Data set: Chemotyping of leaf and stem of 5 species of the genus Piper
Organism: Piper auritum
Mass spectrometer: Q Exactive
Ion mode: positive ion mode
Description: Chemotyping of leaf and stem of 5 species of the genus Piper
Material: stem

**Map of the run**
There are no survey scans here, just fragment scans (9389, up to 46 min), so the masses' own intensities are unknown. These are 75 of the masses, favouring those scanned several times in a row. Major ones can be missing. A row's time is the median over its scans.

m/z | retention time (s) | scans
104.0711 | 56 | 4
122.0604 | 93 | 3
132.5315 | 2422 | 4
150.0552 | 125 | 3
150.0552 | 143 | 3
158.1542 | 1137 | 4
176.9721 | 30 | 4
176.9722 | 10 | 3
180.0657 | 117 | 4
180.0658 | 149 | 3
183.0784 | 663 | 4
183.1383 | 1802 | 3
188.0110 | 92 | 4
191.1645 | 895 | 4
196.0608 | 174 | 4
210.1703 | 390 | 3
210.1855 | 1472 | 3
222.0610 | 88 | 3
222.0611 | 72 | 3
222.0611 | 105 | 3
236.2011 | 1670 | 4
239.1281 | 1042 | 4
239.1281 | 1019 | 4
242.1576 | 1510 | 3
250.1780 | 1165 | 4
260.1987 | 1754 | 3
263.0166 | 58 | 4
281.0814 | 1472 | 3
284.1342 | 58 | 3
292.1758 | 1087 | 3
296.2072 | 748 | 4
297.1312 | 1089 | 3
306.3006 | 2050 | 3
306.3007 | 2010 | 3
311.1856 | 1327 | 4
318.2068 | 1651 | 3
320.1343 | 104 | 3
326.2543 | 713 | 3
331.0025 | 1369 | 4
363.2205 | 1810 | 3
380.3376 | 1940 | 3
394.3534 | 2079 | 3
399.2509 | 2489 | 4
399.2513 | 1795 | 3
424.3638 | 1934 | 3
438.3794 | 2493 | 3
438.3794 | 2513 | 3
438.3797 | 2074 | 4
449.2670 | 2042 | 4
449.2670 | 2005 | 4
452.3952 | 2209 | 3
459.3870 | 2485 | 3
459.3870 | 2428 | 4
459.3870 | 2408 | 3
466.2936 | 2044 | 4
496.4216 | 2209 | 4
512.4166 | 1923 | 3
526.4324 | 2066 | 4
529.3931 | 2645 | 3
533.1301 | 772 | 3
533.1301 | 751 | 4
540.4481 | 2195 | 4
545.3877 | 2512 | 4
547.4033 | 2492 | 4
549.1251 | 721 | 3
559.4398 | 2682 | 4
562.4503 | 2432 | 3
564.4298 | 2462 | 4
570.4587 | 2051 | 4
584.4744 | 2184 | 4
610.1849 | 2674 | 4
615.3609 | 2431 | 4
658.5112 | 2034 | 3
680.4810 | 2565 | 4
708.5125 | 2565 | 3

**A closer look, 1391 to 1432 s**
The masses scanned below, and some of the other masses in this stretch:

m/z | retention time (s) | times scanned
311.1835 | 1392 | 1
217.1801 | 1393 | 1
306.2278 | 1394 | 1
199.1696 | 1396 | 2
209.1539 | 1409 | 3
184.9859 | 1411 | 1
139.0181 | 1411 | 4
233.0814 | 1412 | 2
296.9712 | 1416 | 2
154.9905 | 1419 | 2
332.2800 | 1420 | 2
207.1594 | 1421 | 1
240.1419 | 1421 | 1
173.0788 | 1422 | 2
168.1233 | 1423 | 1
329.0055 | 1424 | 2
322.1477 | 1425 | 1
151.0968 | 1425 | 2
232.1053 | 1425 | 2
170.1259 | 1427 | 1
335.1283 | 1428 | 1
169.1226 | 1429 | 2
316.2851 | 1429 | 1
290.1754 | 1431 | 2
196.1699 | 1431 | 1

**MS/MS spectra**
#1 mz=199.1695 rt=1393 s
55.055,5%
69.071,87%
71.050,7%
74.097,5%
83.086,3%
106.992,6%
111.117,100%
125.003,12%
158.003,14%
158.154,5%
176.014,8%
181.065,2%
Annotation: Composition C12H23O2+; not identified further.
Structure candidates for C12H24O3 [M+H-H2O]+, most likely first:
CC(C)C(=O)OCC(C)(C)C(O)C(C)C: 0.14
not listed: 0.86
Peaks:
m/z 111.117 C8H15+ (C4H8O2 lost)
m/z 71.050 C4H7O+
m/z 69.071 C5H9+
m/z 55.055 C4H7+

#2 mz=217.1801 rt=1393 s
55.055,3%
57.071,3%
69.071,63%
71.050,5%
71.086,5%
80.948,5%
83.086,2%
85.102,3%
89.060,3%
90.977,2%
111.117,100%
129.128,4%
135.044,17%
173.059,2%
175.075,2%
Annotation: Likely formula C12H24O3 ([M+H]+, ion C12H25O3+).
Structure candidates for C12H24O3 [M+H]+, most likely first:
CC(C)C(=O)OCC(C)(C)C(O)C(C)C: 0.15
3-hydroxy-2,4,4-trimethylpentyl 2-methylpropanoate, CC(C)C(=O)OCC(C)C(O)C(C)(C)C: 0.04
not listed: 0.81
Peaks:
m/z 111.117 C8H15+
m/z 71.086 C5H11+
m/z 71.050 C4H7O+
m/z 69.071 C5H9+

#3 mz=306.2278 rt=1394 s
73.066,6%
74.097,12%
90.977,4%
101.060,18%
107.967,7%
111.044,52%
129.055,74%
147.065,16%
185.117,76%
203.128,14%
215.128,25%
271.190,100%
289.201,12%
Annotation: Likely formula C15H28O5 ([M+NH4]+, ion C15H32NO5+). Likely class: Fatty Acyls.
Structure candidates for C15H28O5 [M+NH4]+, most likely first:
1-O-butyl 6-O-(3-hydroxy-2,2-dimethylpropyl) hexanedioate, CCCCOC(=O)CCCCC(=O)OCC(C)(C)CO: 0.41
not listed: 0.59
Peaks:
m/z 289.201 C15H29O5+ (NH3 lost)
m/z 271.190 C15H27O4+ (H2O + NH3 lost)
m/z 203.128 C10H19O4+
m/z 147.065 C6H11O4+
m/z 129.055 C6H9O3+
m/z 111.044 C6H7O2+
m/z 101.060 C5H9O2+
m/z 73.066 C4H9O+

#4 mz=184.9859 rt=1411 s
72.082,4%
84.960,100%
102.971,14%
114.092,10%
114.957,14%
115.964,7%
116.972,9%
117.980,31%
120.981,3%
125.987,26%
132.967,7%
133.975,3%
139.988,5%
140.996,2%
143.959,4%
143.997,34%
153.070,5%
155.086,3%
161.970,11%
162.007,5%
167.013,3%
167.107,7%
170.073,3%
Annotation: Reads as inorganic or metal-containing ion.

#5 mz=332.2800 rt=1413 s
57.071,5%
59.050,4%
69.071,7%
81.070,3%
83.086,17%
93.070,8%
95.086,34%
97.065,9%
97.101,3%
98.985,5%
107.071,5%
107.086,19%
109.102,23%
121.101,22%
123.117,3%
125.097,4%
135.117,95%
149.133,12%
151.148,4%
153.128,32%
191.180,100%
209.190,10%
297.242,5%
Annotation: Likely formula C18H34O4 ([M+NH4]+, ion C18H38NO4+).
Structure candidates for C18H34O4 [M+NH4]+, most likely first:
CC(C)CC(C)(C#CC(C)(CC(C)C)OCCO)OCCO: 0.29
not listed: 0.71
Peaks:
m/z 297.242 C18H33O3+ (H2O + NH3 lost)
m/z 153.128 C10H17O+
m/z 149.133 C11H17+
m/z 135.117 C10H15+
m/z 125.097 C8H13O+
m/z 121.101 C9H13+
m/z 109.102 C8H13+
m/z 107.086 C8H11+
m/z 107.071 C4H11O3+
m/z 97.065 C6H9O+
m/z 95.086 C7H11+
m/z 93.070 C7H9+
m/z 83.086 C6H11+
m/z 69.071 C5H9+
m/z 57.071 C4H9+

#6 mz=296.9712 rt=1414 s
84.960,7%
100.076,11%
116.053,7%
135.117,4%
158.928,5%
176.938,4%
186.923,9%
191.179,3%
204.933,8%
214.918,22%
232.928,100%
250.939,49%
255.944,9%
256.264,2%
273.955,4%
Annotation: Reads as inorganic or metal-containing ion.

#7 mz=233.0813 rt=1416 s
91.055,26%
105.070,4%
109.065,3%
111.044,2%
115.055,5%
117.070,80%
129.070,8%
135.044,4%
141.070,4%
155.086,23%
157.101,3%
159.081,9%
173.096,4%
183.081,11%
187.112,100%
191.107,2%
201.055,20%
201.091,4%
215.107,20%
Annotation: Tentative composition C13H13O4+. This spectrum alone may not be enough to confirm it.
Peaks:
m/z 201.055 C12H9O3+ (CH4O lost)
m/z 159.081 C11H11O+ (C2H2O3 lost)
m/z 155.086 C12H11+ (CH2O4 lost)
m/z 135.044 C8H7O2+ (C5H6O2 lost)
m/z 129.070 C10H9+
m/z 117.070 C9H9+
m/z 115.055 C9H7+
m/z 91.055 C7H7+

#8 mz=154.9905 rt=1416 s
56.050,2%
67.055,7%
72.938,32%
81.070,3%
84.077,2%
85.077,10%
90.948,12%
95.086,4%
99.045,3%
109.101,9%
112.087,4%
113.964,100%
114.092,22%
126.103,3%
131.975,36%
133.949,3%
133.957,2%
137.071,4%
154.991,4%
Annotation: Reads as iron adduct ion (FeC4H7N2O+).

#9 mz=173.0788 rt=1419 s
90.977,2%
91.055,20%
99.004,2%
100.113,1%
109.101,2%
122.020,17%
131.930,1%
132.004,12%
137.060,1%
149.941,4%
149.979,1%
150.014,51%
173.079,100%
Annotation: Composition C6H14NaO4+; not identified further. This ion alone may not settle the call.

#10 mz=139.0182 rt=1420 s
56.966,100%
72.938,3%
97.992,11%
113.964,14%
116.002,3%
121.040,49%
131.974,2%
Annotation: Reads as calcium adduct ion (CaC4H7N2O+).

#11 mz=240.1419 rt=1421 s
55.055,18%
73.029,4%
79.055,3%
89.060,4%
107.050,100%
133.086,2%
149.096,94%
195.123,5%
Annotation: Tentative formulas, best first: C13H22NOS+, score 0.85. The first would be C13H21NOS as [M+H]+. If C13H22NOS+: peaks explained: 149.096 C10H13O+, 107.050 C7H7O+, 55.055 C4H7+. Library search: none.

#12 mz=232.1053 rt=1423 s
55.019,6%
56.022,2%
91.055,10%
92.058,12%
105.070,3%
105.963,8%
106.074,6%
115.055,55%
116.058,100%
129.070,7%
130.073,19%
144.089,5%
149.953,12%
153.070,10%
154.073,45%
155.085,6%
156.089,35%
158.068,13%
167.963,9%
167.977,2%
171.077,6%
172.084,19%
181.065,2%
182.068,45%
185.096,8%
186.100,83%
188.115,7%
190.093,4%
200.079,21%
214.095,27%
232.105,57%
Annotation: Composition C14H15O3+; not identified further. What was isolated is the M+1 isotope of that ion.

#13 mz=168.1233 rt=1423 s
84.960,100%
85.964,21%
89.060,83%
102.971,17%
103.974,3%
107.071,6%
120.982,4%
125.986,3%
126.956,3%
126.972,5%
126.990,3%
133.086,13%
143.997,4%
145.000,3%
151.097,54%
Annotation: Likely formula C6H14O4 ([M+NH4]+, ion C6H18NO4+). Likely class: Organooxygen compounds.
Structure candidates for C6H14O4 [M+NH4]+, most likely first:
Triethylene glycol, OCCOCCOCCO: 0.53
not listed: 0.47
Peaks:
m/z 151.097 C6H15O4+ (NH3 lost)
m/z 133.086 C6H13O3+ (H2O + NH3 lost)
m/z 107.071 C4H11O3+ (C2H7NO lost)
m/z 89.060 C4H9O2+

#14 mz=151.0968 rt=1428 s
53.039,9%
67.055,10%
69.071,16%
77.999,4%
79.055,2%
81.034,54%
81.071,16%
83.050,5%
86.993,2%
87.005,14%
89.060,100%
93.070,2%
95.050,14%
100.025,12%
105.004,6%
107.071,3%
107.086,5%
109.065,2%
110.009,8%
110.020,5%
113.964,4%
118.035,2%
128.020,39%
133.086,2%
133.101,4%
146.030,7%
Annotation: Likely formula C6H14O4 ([M+H]+, ion C6H15O4+).
Structure candidates for C6H14O4 [M+H]+, most likely first:
Triethylene glycol, OCCOCCOCCO: 0.46
1-[2-(1-hydroxyethoxy)ethoxy]ethanol, CC(O)OCCOC(C)O: 0.06
not listed: 0.48
Peaks:
m/z 89.060 C4H9O2+ (C2H6O2 lost)
m/z 83.050 C5H7O+
m/z 81.034 C5H5O+
m/z 69.071 C5H9+
m/z 67.055 C5H7+
m/z 53.039 C4H5+

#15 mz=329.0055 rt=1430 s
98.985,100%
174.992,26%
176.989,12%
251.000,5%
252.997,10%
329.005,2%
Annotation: Tentative composition C9H19Cl3O4P+. What was isolated is the M+2 isotope of that ion.

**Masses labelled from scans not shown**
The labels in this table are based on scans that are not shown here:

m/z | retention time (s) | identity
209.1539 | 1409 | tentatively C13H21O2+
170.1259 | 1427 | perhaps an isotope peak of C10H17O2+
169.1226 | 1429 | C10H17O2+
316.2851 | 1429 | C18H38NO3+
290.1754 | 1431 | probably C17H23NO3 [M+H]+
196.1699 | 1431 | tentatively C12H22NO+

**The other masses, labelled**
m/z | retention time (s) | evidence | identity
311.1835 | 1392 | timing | probably [M+Na]+ of the molecule that gives 306.2278 (C15H28O5)
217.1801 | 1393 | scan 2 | probably C12H24O3 [M+H]+
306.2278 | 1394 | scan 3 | probably C15H28O5 [M+NH4]+
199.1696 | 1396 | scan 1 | C12H23O2+
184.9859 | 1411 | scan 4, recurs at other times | probably an inorganic or metal-containing ion (perhaps background, or a peak's tail)
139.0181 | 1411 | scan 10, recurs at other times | probably a calcium adduct ion (perhaps background, or a peak's tail)
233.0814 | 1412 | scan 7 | tentatively C13H13O4+
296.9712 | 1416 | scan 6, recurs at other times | probably an inorganic or metal-containing ion (perhaps background, or a peak's tail)
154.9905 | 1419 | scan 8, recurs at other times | probably an iron adduct ion (perhaps background, or a peak's tail)
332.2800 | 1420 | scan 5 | probably C18H34O4 [M+NH4]+
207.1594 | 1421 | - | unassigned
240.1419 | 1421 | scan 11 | unassigned
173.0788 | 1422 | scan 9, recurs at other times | probably C6H14NaO4+ (perhaps background, or a peak's tail)
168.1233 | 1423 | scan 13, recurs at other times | probably C6H14O4 [M+NH4]+ (perhaps background, or a peak's tail)
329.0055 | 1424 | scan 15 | perhaps an isotope peak of C9H19Cl3O4P+
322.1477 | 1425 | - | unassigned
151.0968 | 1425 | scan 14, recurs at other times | probably C6H14O4 [M+H]+ (perhaps background, or a peak's tail)
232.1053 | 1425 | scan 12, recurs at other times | perhaps an isotope peak of C14H15O3+ (perhaps background, or a peak's tail)
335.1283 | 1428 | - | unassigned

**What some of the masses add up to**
- At 1394 s, 2 masses probably come from one molecule, C15H28O5: 306.2278 [M+NH4]+ and 311.1835 [M+Na]+.